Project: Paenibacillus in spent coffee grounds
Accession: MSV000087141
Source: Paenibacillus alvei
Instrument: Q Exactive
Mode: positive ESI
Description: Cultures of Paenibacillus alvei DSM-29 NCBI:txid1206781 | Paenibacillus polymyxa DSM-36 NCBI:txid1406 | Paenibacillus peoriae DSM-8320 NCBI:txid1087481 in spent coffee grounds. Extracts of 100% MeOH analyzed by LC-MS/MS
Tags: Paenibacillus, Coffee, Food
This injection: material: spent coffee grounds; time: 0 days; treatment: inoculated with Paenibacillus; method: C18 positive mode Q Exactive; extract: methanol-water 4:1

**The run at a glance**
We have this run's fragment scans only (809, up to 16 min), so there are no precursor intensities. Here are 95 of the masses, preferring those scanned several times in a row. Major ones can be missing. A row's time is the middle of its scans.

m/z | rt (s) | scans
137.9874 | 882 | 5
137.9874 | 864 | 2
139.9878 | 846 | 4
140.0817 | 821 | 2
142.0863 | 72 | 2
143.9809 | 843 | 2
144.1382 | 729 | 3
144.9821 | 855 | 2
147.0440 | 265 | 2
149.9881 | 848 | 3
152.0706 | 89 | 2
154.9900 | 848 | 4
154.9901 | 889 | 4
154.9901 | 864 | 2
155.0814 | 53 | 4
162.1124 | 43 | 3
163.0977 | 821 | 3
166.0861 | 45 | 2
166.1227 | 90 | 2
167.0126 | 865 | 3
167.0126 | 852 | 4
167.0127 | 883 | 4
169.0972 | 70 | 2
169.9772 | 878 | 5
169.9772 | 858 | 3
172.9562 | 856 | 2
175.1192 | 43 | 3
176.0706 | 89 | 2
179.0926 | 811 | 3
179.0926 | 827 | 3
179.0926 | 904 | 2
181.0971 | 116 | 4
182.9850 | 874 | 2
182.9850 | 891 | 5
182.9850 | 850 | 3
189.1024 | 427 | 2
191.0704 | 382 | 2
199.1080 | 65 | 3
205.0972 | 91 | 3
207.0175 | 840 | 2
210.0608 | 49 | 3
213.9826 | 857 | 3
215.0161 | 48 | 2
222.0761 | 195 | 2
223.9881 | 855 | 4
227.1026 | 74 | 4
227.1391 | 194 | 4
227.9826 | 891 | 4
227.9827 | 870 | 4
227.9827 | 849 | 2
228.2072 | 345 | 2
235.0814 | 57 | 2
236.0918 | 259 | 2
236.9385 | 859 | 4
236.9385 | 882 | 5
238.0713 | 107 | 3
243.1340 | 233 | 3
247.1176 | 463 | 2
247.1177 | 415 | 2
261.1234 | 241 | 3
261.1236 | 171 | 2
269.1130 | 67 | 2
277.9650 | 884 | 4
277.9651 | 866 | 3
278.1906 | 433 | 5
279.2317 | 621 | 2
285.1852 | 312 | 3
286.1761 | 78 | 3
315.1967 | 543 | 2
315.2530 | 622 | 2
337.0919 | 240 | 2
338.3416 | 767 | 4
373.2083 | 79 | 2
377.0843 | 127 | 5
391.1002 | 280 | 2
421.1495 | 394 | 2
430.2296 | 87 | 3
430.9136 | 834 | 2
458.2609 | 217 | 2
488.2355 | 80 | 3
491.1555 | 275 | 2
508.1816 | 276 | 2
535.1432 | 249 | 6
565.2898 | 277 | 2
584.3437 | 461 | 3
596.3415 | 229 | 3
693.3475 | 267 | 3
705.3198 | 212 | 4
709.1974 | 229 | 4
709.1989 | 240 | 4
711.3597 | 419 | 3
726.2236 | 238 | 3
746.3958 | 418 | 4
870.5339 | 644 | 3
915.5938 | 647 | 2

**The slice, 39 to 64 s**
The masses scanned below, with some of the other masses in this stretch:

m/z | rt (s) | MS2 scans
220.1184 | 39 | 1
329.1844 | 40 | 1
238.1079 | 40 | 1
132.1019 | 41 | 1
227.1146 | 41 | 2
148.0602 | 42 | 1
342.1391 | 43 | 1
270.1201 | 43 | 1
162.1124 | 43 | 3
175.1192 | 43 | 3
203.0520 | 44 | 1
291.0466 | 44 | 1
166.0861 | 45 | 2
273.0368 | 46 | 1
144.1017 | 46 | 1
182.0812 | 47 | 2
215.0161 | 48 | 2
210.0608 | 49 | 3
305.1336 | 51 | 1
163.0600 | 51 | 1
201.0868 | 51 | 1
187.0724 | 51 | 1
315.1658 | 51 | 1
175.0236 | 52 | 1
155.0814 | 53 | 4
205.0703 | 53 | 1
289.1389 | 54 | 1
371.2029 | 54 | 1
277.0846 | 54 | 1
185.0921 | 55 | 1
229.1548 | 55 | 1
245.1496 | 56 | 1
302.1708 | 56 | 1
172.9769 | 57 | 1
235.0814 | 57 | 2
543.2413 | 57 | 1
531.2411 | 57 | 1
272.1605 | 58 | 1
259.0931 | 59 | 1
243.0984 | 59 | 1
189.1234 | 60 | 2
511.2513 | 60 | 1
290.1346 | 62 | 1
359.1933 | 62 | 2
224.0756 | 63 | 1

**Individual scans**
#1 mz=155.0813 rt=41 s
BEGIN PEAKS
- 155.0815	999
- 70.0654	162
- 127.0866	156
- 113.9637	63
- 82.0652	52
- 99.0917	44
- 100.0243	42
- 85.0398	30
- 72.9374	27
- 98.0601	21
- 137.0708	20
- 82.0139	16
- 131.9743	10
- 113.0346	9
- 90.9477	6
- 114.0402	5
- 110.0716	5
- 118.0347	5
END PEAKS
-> Composition C7H11N2O2+; not identified further. Class: Carboxylic acids and derivatives. May be an in-source fragment.
Fragment ions:
  m/z 155.0815 precursor
  m/z 137.0708 C7H9N2O+ (loss of H2O)
  m/z 127.0866 C6H11N2O+ (loss of CO)
  m/z 113.0346 C4H5N2O2+ (loss of C3H6)
  m/z 99.0917 C5H11N2+ (loss of C2O2)
  m/z 98.0601 C5H8NO+ (loss of C2H3NO)
  m/z 85.0398 C3H5N2O+ (loss of C4H6O)
  m/z 82.0652 C5H8N+ (loss of C2H3NO2)
  m/z 70.0654 C4H8N+ (loss of C3H3NO2)

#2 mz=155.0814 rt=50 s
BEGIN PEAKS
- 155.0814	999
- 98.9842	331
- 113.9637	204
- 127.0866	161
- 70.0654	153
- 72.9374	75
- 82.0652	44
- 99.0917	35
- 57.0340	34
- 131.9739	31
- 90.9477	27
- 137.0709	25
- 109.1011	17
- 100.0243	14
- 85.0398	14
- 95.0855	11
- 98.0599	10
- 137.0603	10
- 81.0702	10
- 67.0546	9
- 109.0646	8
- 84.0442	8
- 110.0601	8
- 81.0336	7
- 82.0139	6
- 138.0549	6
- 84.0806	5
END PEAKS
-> Composition C7H11N2O2+; not identified further.

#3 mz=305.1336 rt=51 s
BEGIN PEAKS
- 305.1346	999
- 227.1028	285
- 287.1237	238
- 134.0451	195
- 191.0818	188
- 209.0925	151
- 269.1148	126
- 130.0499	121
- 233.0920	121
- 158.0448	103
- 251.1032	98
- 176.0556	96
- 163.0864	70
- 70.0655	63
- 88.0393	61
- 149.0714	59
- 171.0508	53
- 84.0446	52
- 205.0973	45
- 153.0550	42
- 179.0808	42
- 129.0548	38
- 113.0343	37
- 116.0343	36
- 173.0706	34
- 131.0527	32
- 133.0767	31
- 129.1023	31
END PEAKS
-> Tentatively Deoxyfructosazine, OCC(O)C(O)Cc1cnc(C(O)C(O)C(O)CO)cn1 or a related isomer (C12H20N2O7, [M+H]+). This scan alone may not settle the call.
Candidates for C12H20N2O7 [M+H]+, with the chance of each:
  Deoxyfructosazine, OCC(O)C(O)Cc1cnc(C(O)C(O)C(O)CO)cn1, p=0.08
  OCC(O)C(O)Cc1cncc(C(O)C(O)C(O)CO)n1, p=0.07
  none of these, p=0.85
Fragment ions:
  m/z 305.1346 precursor
  m/z 287.1237 C12H19N2O6+ (loss of H2O)
  m/z 251.1032 C12H15N2O4+ (loss of 3 H2O)
  m/z 233.0920 C12H13N2O3+
  m/z 227.1028 C10H15N2O4+ (loss of C2H6O3)
  m/z 209.0925 C10H13N2O3+
  m/z 205.0973 C11H13N2O2+
  m/z 191.0818 C10H11N2O2+
  m/z 179.0808 C9H11N2O2+
  m/z 176.0556 C6H10NO5+
  m/z 173.0706 C10H9N2O+
  m/z 171.0508 C4H11O7+
  m/z 163.0864 C9H11N2O+
  m/z 158.0448 C6H8NO4+
  m/z 153.0550 C8H9O3+
  m/z 149.0714 C8H9N2O+
  m/z 134.0451 C4H8NO4+
  m/z 133.0767 C8H9N2+
  m/z 130.0499 C5H8NO3+
  m/z 129.1023 C6H13N2O+
  m/z 129.0548 C6H9O3+
  m/z 116.0343 C4H6NO3+
  m/z 113.0343 C4H5N2O2+
  m/z 88.0393 C3H6NO2+
  m/z 84.0446 C4H6NO+
  m/z 70.0655 C4H8N+

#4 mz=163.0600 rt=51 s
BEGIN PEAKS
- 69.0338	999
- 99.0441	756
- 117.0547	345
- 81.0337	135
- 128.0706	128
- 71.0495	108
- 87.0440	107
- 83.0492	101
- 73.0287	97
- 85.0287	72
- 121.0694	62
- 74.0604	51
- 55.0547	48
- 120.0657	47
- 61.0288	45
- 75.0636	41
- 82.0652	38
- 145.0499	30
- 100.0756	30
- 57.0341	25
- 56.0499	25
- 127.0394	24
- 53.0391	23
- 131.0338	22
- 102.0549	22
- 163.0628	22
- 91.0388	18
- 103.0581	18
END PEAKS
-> Composition C6H11O5+; not identified further.
Fragment ions:
  m/z 117.0547 C5H9O3+ (loss of CH2O2)
  m/z 99.0441 C5H7O2+ (loss of CH2O2 + H2O)
  m/z 87.0440 C4H7O2+ (loss of C2H4O3)
  m/z 85.0287 C4H5O2+ (loss of C2H6O3)
  m/z 83.0492 C5H7O+ (loss of CH4O4)
  m/z 81.0337 C5H5O+
  m/z 73.0287 C3H5O2+ (loss of C3H6O3)
  m/z 71.0495 C4H7O+ (loss of C2H4O4)
  m/z 69.0338 C4H5O+ (loss of C2H6O4)
  m/z 61.0288 C2H5O2+
  m/z 55.0547 C4H7+

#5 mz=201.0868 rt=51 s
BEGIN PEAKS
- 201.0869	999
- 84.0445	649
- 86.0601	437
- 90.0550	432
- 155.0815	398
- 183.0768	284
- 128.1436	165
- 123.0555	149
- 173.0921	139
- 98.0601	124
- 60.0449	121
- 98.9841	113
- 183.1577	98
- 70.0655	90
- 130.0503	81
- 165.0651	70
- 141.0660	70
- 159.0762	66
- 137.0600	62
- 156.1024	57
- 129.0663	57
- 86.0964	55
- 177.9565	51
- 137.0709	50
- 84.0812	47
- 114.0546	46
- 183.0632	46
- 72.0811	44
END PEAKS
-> Composition C8H13N2O4+; not identified further. Class: Carboxylic acids and derivatives.
Fragment ions:
  m/z 201.0869 precursor
  m/z 183.0768 C8H11N2O3+ (loss of H2O)
  m/z 173.0921 C7H13N2O3+ (loss of CO)
  m/z 165.0651 C8H9N2O2+ (loss of 2 H2O)
  m/z 159.0762 C6H11N2O3+ (loss of C2H2O)
  m/z 155.0815 C7H11N2O2+ (loss of CH2O2)
  m/z 141.0660 C6H9N2O2+ (loss of C2H4O2)
  m/z 137.0709 C7H9N2O+ (loss of CH2O2 + H2O)
  m/z 130.0503 C5H8NO3+ (loss of C3H5NO)
  m/z 129.0663 C5H9N2O2+ (loss of C3H4O2)
  m/z 123.0555 C6H7N2O+ (loss of C2H6O3)
  m/z 114.0546 C5H8NO2+ (loss of C3H5NO2)
  m/z 98.0601 C5H8NO+
  m/z 90.0550 C3H8NO2+
  m/z 86.0964 C5H12N+
  m/z 86.0601 C4H8NO+
  m/z 84.0812 C5H10N+
  m/z 84.0445 C4H6NO+
  m/z 72.0811 C4H10N+
  m/z 70.0655 C4H8N+
  m/z 60.0449 C2H6NO+

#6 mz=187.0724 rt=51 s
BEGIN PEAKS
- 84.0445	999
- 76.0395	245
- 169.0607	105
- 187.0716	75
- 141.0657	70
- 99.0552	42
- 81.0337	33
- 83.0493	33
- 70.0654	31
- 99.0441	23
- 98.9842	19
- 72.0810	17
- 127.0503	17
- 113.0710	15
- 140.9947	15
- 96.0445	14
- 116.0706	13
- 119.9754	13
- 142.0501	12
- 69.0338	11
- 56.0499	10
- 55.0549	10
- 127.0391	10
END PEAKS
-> Composition C7H11N2O4+; not identified further. Class: Carboxylic acids and derivatives.
Candidates, with the chance of each:
  NC(CCC(=O)O)C(=O)NCC(=O)O as [M+H-H2O]+, p=0.28
  Pyroglutamylglycine, O=C(O)CNC(=O)C1CCC(O)=N1 as [M+H]+, p=0.19
  none of these, p=0.53
Fragment ions:
  m/z 187.0716 precursor
  m/z 169.0607 C7H9N2O3+ (loss of H2O)
  m/z 141.0657 C6H9N2O2+ (loss of CH2O2)
  m/z 99.0552 C4H7N2O+ (loss of C3H4O3)
  m/z 84.0445 C4H6NO+
  m/z 76.0395 C2H6NO2+

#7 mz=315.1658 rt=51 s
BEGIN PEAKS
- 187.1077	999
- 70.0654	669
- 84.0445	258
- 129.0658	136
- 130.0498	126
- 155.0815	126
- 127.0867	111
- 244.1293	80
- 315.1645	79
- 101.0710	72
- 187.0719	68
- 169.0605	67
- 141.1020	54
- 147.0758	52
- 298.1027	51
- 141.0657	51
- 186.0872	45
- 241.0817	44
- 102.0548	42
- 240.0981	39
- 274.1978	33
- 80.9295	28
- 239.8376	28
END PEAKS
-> C13H23N4O5+; most likely C13H22N4O5 as [M+H]+. No structure assigned. Class: Polypeptides.
Candidates for C13H22N4O5 [M+H]+, with the chance of each:
  CC(N)C(=O)NCC(=O)N1CCCC1C(=O)NC(C)C(=O)O (in silico), p=0.21
  none of these, p=0.79
Fragment ions:
  m/z 315.1645 precursor
  m/z 244.1293 C10H18N3O4+ (loss of C3H5NO)
  m/z 241.0817 C10H13N2O5+ (loss of C3H10N2)
  m/z 187.1077 C8H15N2O3+
  m/z 187.0719 C7H11N2O4+
  m/z 186.0872 C7H12N3O3+
  m/z 169.0605 C7H9N2O3+
  m/z 155.0815 C7H11N2O2+
  m/z 147.0758 C5H11N2O3+
  m/z 141.1020 C7H13N2O+
  m/z 141.0657 C6H9N2O2+
  m/z 130.0498 C5H8NO3+
  m/z 129.0658 C5H9N2O2+
  m/z 127.0867 C6H11N2O+
  m/z 102.0548 C4H8NO2+
  m/z 101.0710 C4H9N2O+
  m/z 84.0445 C4H6NO+
  m/z 70.0654 C4H8N+

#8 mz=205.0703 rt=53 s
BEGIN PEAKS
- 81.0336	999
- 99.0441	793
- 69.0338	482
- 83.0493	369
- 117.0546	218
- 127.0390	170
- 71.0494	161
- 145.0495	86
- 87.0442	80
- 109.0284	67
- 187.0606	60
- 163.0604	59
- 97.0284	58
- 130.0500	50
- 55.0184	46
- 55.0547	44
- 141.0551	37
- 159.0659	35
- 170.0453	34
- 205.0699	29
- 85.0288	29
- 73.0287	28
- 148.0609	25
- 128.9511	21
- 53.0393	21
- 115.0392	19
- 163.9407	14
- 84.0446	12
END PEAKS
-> C8H13O6+; most likely C8H12O6 as [M+H]+. No structure assigned.
Fragment ions:
  m/z 205.0699 precursor
  m/z 187.0606 C8H11O5+ (loss of H2O)
  m/z 163.0604 C6H11O5+ (loss of C2H2O)
  m/z 145.0495 C6H9O4+ (loss of C2H4O2)
  m/z 127.0390 C6H7O3+ (loss of C2H6O3)
  m/z 117.0546 C5H9O3+ (loss of C3H4O3)
  m/z 109.0284 C6H5O2+
  m/z 99.0441 C5H7O2+
  m/z 97.0284 C5H5O2+
  m/z 87.0442 C4H7O2+
  m/z 83.0493 C5H7O+
  m/z 81.0336 C5H5O+
  m/z 71.0494 C4H7O+
  m/z 69.0338 C4H5O+
  m/z 55.0547 C4H7+
  m/z 55.0184 C3H3O+

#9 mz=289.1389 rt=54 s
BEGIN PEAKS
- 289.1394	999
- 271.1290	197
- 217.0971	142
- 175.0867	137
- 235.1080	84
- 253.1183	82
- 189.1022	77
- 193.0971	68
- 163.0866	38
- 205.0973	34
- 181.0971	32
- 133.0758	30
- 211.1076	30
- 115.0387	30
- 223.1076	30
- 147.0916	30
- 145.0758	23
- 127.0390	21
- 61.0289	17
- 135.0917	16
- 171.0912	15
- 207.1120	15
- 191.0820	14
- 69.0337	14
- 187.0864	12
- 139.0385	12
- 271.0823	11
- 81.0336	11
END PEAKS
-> C12H21N2O6+; most likely C12H20N2O6 as [M+H]+. No structure assigned.
Candidates for C12H20N2O6 [M+H]+, with the chance of each:
  4-[6-(2,3,4-trihydroxybutyl)pyrazin-2-yl]butane-1,2,3-triol, OCC(O)C(O)Cc1cncc(CC(O)C(O)CO)n1, p=0.09
  4-[5-(2,3,4-trihydroxybutyl)pyrazin-2-yl]butane-1,2,3-triol, OCC(O)C(O)Cc1cnc(CC(O)C(O)CO)cn1 (in silico), p=0.06
  none of these, p=0.85
Fragment ions:
  m/z 289.1394 precursor
  m/z 271.1290 C12H19N2O5+ (loss of H2O)
  m/z 253.1183 C12H17N2O4+ (loss of 2 H2O)
  m/z 235.1080 C12H15N2O3+ (loss of 3 H2O)
  m/z 223.1076 C11H15N2O3+
  m/z 217.0971 C12H13N2O2+
  m/z 211.1076 C10H15N2O3+ (loss of C2H6O3)
  m/z 207.1120 C11H15N2O2+
  m/z 205.0973 C11H13N2O2+
  m/z 193.0971 C10H13N2O2+
  m/z 191.0820 C10H11N2O2+
  m/z 189.1022 C11H13N2O+
  m/z 187.0864 C11H11N2O+
  m/z 181.0971 C9H13N2O2+
  m/z 175.0867 C10H11N2O+
  m/z 171.0912 C11H11N2+
  m/z 163.0866 C9H11N2O+
  m/z 147.0916 C9H11N2+
  m/z 145.0758 C9H9N2+
  m/z 139.0385 C7H7O3+
  m/z 135.0917 C8H11N2+
  m/z 133.0758 C8H9N2+
  m/z 127.0390 C6H7O3+
  m/z 115.0387 C5H7O3+
  m/z 81.0336 C5H5O+
  m/z 69.0337 C4H5O+
  m/z 61.0289 C2H5O2+

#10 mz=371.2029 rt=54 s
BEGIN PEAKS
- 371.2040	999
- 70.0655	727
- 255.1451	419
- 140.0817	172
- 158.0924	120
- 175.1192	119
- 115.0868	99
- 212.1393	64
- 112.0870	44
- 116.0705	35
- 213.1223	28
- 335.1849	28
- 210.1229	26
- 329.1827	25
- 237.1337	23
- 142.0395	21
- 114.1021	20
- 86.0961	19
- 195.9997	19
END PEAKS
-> Low-mass fragments fit 158.0924 C6H12N3O2+, 140.0817 C6H10N3O+, 115.0868 C5H11N2O+, 112.0870 C5H10N3+, 70.0655 C4H8N+. No formula scored well. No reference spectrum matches.

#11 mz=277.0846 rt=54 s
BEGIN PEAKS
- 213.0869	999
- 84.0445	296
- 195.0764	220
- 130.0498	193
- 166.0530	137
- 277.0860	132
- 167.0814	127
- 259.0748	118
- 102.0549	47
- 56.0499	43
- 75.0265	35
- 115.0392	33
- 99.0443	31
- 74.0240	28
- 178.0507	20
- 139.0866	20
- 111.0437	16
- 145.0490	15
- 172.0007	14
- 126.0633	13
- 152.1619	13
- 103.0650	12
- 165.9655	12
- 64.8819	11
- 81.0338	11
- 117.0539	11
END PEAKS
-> Composition C10H17N2O5S+; not identified further. Class: Carboxylic acids and derivatives.
Fragment ions:
  m/z 277.0860 precursor
  m/z 259.0748 C10H15N2O4S+ (loss of H2O)
  m/z 213.0869 C9H13N2O4+ (loss of CH4OS)
  m/z 195.0764 C9H11N2O3+
  m/z 167.0814 C8H11N2O2+
  m/z 166.0530 C5H12NO3S+
  m/z 130.0498 C5H8NO3+
  m/z 102.0549 C4H8NO2+
  m/z 84.0445 C4H6NO+
  m/z 56.0499 C3H6N+

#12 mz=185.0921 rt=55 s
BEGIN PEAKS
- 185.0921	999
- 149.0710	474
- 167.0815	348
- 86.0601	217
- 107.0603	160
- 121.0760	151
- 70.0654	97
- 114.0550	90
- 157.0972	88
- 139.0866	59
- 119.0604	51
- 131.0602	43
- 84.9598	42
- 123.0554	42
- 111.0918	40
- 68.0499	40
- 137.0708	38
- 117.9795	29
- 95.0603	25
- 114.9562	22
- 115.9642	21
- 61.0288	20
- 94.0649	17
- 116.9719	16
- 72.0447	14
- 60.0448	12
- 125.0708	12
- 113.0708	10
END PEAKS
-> C8H13N2O3+; most likely C8H12N2O3 as [M+H]+. No structure assigned. This scan alone may not settle the call.
Candidates for C8H12N2O3 [M+H]+, with the chance of each:
  4-pyrazin-2-ylbutane-1,2,3-triol, OCC(O)C(O)Cc1cnccn1, p=0.36
  3-[3-(hydroxymethyl)pyrazin-2-yl]propane-1,2-diol, OCc1nccnc1CC(O)CO, p=0.07
  3-[5-(hydroxymethyl)pyrazin-2-yl]propane-1,2-diol, OCc1cnc(CC(O)CO)cn1, p=0.04
  none of these, p=0.53
Fragment ions:
  m/z 185.0921 precursor
  m/z 167.0815 C8H11N2O2+ (loss of H2O)
  m/z 157.0972 C7H13N2O2+ (loss of CO)
  m/z 149.0710 C8H9N2O+ (loss of 2 H2O)
  m/z 139.0866 C7H11N2O+ (loss of CH2O2)
  m/z 137.0708 C7H9N2O+ (loss of CH4O2)
  m/z 131.0602 C8H7N2+ (loss of 3 H2O)
  m/z 123.0554 C6H7N2O+ (loss of C2H6O2)
  m/z 121.0760 C7H9N2+ (loss of CH2O2 + H2O)
  m/z 119.0604 C7H7N2+
  m/z 114.0550 C5H8NO2+ (loss of C3H5NO)
  m/z 111.0918 C6H11N2+ (loss of C2H2O3)
  m/z 107.0603 C6H7N2+ (loss of C2H6O3)
  m/z 95.0603 C5H7N2+ (loss of C3H6O3)
  m/z 86.0601 C4H8NO+ (loss of C4H5NO2)
  m/z 70.0654 C4H8N+
  m/z 68.0499 C4H6N+
  m/z 61.0288 C2H5O2+

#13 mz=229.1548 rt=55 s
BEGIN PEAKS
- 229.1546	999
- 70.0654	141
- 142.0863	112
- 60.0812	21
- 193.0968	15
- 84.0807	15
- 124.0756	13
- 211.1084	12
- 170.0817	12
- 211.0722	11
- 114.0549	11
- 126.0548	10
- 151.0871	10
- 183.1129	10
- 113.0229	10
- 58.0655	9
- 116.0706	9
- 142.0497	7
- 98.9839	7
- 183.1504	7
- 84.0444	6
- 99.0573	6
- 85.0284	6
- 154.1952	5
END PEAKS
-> Tentatively Tmap, CC(C(=O)N1CCCC1C(=O)[O-])[N+](C)(C)C (C11H21N2O3, [M]+).
Candidates for C11H20N2O3 [M]+, with the chance of each:
  Tmap, CC(C(=O)N1CCCC1C(=O)[O-])[N+](C)(C)C, p=0.67
  none of these, p=0.33
Fragment ions:
  m/z 229.1546 precursor
  m/z 183.1129 C9H15N2O2+ (loss of C2H6O)
  m/z 170.0817 C8H12NO3+ (loss of C3H9N)
  m/z 151.0871 C8H11N2O+
  m/z 142.0863 C7H12NO2+ (loss of C4H9NO)
  m/z 142.0497 C6H8NO3+ (loss of C5H13N)
  m/z 126.0548 C6H8NO2+
  m/z 124.0756 C7H10NO+
  m/z 116.0706 C5H10NO2+
  m/z 114.0549 C5H8NO2+
  m/z 113.0229 C5H5O3+
  m/z 85.0284 C4H5O2+
  m/z 84.0807 C5H10N+
  m/z 84.0444 C4H6NO+
  m/z 70.0654 C4H8N+
  m/z 60.0812 C3H10N+
  m/z 58.0655 C3H8N+

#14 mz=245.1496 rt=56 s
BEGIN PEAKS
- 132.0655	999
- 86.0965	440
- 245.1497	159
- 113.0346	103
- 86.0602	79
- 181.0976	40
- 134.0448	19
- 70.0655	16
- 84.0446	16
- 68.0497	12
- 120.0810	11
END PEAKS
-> Tentatively CC(C)CC(N)C(=O)N1CC(O)CC1C(=O)O or a related isomer (C11H20N2O4, [M+H]+).
Fragment ions:
  m/z 245.1497 precursor
  m/z 181.0976 C9H13N2O2+
  m/z 132.0655 C5H10NO3+
  m/z 113.0346 C4H5N2O2+
  m/z 86.0965 C5H12N+
  m/z 86.0602 C4H8NO+

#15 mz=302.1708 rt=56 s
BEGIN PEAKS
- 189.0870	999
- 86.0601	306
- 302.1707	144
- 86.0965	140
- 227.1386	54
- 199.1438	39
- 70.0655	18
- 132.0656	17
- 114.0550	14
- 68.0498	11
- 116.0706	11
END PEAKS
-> C13H24N3O5+; most likely C13H23N3O5 as [M+H]+. No structure assigned.
Candidates for C13H23N3O5 [M+H]+, with the chance of each:
  CC(C)CC(N)C(=O)N1CC(O)CC1C(=O)NCC(=O)O (in silico), p=0.09
  CCC(C)C(N)C(=O)N1CC(O)CC1C(=O)NCC(=O)O (in silico), p=0.06
  none of these, p=0.85
Fragment ions:
  m/z 302.1707 precursor
  m/z 227.1386 C11H19N2O3+ (loss of C2H5NO2)
  m/z 189.0870 C7H13N2O4+
  m/z 86.0965 C5H12N+
  m/z 86.0601 C4H8NO+

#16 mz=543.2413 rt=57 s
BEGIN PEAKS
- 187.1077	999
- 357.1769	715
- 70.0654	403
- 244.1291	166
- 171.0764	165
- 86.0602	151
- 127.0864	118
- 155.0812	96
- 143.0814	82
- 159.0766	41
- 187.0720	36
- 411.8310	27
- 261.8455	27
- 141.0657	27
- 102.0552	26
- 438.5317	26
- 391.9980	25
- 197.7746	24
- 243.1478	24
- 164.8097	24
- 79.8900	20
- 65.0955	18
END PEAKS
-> C22H35N6O10+; most likely C22H34N6O10 as [M+H]+. No structure assigned.
Candidates for C22H34N6O10 [M+H]+, with the chance of each:
  CC(NC(=O)C1CCCN1C(=O)CNC(=O)C1CC(O)CN1C(=O)C(CCC(=O)O)NC(=O)CN)C(=O)O (in silico), p=0.19
  none of these, p=0.81
Fragment ions:
  m/z 244.1291 C10H18N3O4+
  m/z 187.1077 C8H15N2O3+
  m/z 171.0764 C7H11N2O3+
  m/z 159.0766 C6H11N2O3+
  m/z 155.0812 C7H11N2O2+
  m/z 143.0814 C6H11N2O2+
  m/z 127.0864 C6H11N2O+
  m/z 86.0602 C4H8NO+
  m/z 70.0654 C4H8N+

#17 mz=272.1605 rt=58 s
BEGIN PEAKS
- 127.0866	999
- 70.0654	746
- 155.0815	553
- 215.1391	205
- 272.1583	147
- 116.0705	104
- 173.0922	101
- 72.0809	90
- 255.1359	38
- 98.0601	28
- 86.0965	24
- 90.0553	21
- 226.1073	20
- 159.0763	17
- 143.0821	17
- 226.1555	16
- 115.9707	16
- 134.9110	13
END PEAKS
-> Tentatively Gly-Pro-Val, CC(C)C(NC(=O)C1CCCN1C(=O)CN)C(=O)O or a related isomer (C12H21N3O4, [M+H]+). Class: Polypeptides.
Fragment ions:
  m/z 272.1583 precursor
  m/z 215.1391 C10H19N2O3+ (loss of C2H3NO)
  m/z 173.0922 C7H13N2O3+ (loss of C5H9NO)
  m/z 155.0815 C7H11N2O2+
  m/z 127.0866 C6H11N2O+
  m/z 116.0705 C5H10NO2+
  m/z 72.0809 C4H10N+
  m/z 70.0654 C4H8N+

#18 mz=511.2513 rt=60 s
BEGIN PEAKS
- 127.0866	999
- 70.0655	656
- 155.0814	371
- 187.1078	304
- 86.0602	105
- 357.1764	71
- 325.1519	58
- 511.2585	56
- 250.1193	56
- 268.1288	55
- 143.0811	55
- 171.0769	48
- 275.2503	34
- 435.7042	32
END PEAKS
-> Tentatively CC(NC(=O)C1CCCN1C(=O)CNC(=O)C1CC(O)CN1C(=O)C1CCCN1C(=O)CN)C(=O)O or a related isomer (C22H34N6O8, [M+H]+). Class: Polypeptides.
Fragment ions:
  m/z 357.1764 C15H25N4O6+
  m/z 268.1288 C12H18N3O4+
  m/z 250.1193 C12H16N3O3+
  m/z 187.1078 C8H15N2O3+
  m/z 171.0769 C7H11N2O3+
  m/z 155.0814 C7H11N2O2+
  m/z 143.0811 C6H11N2O2+
  m/z 127.0866 C6H11N2O+
  m/z 86.0602 C4H8NO+
  m/z 70.0655 C4H8N+

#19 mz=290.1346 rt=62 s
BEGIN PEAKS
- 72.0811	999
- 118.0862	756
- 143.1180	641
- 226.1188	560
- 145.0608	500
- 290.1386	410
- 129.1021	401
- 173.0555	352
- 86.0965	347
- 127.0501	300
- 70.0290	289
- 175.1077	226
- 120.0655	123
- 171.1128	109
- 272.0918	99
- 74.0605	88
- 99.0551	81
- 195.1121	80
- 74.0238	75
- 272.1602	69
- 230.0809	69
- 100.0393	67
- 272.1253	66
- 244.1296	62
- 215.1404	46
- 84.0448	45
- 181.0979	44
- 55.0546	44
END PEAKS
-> Tentatively Asp-Gly-Val, CC(C)C(NC(=O)CNC(=O)C(N)CC(=O)O)C(=O)O or a related isomer (C11H19N3O6, [M+H]+).
Fragment ions:
  m/z 244.1296 C10H18N3O4+ (loss of CH2O2)
  m/z 226.1188 C10H16N3O3+ (loss of CH2O2 + H2O)
  m/z 195.1121 C10H15N2O2+ (loss of CH5NO4)
  m/z 181.0979 C9H13N2O2+
  m/z 175.1077 C7H15N2O3+
  m/z 173.0555 C6H9N2O4+
  m/z 171.1128 C8H15N2O2+
  m/z 145.0608 C5H9N2O3+
  m/z 143.1180 C7H15N2O+
  m/z 129.1021 C6H13N2O+
  m/z 127.0501 C5H7N2O2+
  m/z 120.0655 C4H10NO3+
  m/z 118.0862 C5H12NO2+
  m/z 100.0393 C4H6NO2+
  m/z 99.0551 C4H7N2O+
  m/z 86.0965 C5H12N+
  m/z 84.0448 C4H6NO+
  m/z 74.0605 C3H8NO+
  m/z 74.0238 C2H4NO2+
  m/z 72.0811 C4H10N+
  m/z 70.0290 C3H4NO+
  m/z 55.0546 C4H7+

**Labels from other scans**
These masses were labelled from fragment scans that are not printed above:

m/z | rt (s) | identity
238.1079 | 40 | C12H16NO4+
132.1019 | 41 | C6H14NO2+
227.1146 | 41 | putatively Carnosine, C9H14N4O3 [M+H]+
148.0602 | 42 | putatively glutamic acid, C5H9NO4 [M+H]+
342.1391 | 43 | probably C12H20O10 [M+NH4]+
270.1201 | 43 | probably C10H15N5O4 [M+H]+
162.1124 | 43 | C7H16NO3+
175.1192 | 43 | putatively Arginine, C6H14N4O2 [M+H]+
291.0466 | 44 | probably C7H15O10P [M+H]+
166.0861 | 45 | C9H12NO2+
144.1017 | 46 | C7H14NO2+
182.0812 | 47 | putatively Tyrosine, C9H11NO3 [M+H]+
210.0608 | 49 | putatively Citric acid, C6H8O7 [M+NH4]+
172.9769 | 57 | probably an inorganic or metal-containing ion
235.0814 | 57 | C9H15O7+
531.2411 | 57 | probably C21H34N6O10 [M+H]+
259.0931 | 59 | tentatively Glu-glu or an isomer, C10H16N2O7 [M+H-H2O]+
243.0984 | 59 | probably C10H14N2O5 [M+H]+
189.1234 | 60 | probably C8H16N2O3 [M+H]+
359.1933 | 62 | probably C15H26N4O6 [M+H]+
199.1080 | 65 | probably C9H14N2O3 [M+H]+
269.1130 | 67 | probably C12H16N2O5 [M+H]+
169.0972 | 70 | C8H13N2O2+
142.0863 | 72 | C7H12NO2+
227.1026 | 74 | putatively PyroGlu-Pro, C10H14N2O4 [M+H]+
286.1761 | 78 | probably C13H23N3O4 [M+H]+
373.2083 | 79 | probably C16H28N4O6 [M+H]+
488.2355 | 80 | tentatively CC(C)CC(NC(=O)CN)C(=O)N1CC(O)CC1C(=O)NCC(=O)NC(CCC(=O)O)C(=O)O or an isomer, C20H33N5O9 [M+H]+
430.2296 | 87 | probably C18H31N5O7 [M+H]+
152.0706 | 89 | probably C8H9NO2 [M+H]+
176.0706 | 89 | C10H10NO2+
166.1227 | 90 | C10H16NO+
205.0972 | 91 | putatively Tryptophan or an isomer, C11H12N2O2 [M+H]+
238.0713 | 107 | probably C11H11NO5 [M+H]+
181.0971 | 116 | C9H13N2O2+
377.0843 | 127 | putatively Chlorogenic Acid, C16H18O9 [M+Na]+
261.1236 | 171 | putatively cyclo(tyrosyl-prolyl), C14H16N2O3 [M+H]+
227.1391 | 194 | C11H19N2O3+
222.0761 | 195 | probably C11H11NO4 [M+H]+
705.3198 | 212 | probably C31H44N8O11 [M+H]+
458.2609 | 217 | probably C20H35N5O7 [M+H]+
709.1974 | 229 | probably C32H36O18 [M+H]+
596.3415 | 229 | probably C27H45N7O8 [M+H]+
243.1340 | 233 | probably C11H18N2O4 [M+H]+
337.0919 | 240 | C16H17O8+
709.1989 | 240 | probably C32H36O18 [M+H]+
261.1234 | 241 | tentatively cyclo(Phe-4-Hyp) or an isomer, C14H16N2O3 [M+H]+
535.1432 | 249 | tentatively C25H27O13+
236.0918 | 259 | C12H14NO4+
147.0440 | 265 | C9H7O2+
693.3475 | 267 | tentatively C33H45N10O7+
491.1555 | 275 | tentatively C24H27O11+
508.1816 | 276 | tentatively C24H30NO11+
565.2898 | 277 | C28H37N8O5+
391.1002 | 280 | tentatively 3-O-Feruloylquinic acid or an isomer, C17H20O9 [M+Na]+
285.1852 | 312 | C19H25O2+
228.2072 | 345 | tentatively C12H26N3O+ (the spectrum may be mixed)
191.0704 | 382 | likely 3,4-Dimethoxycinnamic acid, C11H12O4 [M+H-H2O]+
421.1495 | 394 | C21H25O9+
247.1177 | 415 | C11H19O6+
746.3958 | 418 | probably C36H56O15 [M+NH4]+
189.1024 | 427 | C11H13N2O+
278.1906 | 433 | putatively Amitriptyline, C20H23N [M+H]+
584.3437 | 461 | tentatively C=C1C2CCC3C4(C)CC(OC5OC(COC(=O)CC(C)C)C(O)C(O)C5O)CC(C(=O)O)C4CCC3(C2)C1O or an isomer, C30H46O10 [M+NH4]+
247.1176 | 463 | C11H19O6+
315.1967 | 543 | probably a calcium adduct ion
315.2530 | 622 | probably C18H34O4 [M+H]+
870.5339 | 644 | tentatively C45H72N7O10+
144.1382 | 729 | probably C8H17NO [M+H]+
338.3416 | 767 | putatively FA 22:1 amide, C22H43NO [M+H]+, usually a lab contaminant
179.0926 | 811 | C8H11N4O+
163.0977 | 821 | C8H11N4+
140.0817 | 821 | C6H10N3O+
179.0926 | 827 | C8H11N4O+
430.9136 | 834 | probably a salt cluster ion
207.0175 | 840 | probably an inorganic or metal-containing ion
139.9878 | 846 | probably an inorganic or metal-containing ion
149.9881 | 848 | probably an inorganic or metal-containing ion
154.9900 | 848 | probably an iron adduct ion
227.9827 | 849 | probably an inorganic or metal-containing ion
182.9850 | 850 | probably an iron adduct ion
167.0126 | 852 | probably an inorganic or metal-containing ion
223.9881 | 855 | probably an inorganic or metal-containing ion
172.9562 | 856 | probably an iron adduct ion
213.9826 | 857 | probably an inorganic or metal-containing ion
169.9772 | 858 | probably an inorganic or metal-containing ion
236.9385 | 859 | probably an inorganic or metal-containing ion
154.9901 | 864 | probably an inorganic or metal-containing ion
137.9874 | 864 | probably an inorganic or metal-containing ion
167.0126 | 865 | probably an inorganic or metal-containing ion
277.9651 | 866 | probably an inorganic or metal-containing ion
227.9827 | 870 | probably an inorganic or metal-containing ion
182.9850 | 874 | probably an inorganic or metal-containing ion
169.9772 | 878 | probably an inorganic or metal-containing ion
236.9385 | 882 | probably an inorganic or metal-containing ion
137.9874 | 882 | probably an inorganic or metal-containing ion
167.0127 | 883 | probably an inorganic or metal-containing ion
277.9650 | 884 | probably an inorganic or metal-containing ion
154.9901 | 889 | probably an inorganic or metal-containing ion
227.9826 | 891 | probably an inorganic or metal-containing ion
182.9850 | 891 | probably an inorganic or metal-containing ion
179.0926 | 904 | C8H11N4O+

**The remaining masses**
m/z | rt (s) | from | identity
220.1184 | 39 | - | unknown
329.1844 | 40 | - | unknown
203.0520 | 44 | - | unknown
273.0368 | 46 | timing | probably [M+H-H2O]+ of the molecule that gives 291.0466 (C7H15O10P)
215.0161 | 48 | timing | probably [M+Na]+ of the molecule that gives 210.0608 (putatively Citric acid)
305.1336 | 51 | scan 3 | tentatively Deoxyfructosazine or an isomer, C12H20N2O7 [M+H]+
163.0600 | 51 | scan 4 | C6H11O5+
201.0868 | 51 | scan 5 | C8H13N2O4+
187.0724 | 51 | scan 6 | C7H11N2O4+
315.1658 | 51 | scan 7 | probably C13H22N4O5 [M+H]+
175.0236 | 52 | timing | probably [M+H-H2O]+ of the molecule that gives 210.0608 (putatively Citric acid)
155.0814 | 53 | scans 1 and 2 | C7H11N2O2+
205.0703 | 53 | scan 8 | probably C8H12O6 [M+H]+
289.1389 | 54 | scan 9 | probably C12H20N2O6 [M+H]+
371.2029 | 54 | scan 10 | unknown
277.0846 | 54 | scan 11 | C10H17N2O5S+
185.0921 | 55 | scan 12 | probably C8H12N2O3 [M+H]+
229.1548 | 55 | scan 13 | tentatively Tmap, C11H21N2O3 [M]+
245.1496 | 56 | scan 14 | tentatively CC(C)CC(N)C(=O)N1CC(O)CC1C(=O)O or an isomer, C11H20N2O4 [M+H]+
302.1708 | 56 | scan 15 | probably C13H23N3O5 [M+H]+
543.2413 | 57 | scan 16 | probably C22H34N6O10 [M+H]+
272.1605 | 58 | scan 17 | tentatively Gly-Pro-Val or an isomer, C12H21N3O4 [M+H]+
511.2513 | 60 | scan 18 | tentatively CC(NC(=O)C1CCCN1C(=O)CNC(=O)C1CC(O)CN1C(=O)C1CCCN1C(=O)CN)C(=O)O or an isomer, C22H34N6O8 [M+H]+
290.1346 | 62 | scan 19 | tentatively Asp-Gly-Val or an isomer, C11H19N3O6 [M+H]+
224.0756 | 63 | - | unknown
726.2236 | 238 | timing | probably [M+NH4]+ of the molecule that gives 709.1989 (C32H36O18)
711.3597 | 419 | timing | probably [M+H-H2O]+ of the molecule that gives 746.3958 (C36H56O15)
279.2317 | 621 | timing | probably [M+H-2H2O]+ of the molecule that gives 315.2530 (C18H34O4)
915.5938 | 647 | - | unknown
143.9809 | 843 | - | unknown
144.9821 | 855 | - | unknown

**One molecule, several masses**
- At 44 s, 2 masses probably come from one molecule, C7H15O10P: 291.0466 [M+H]+ and 273.0368 [M+H-H2O]+.
- At 49 s, 3 masses probably come from one molecule, putatively Citric acid (C6H8O7): 210.0608 [M+NH4]+, 215.0161 [M+Na]+ and 175.0236 [M+H-H2O]+.
- At 240 s, 2 masses probably come from one molecule, C32H36O18: 709.1989 [M+H]+ and 726.2236 [M+NH4]+.
- At 418 s, 2 masses probably come from one molecule, C36H56O15: 746.3958 [M+NH4]+ and 711.3597 [M+H-H2O]+.
- At 622 s, 2 masses probably come from one molecule, C18H34O4: 315.2530 [M+H]+ and 279.2317 [M+H-2H2O]+.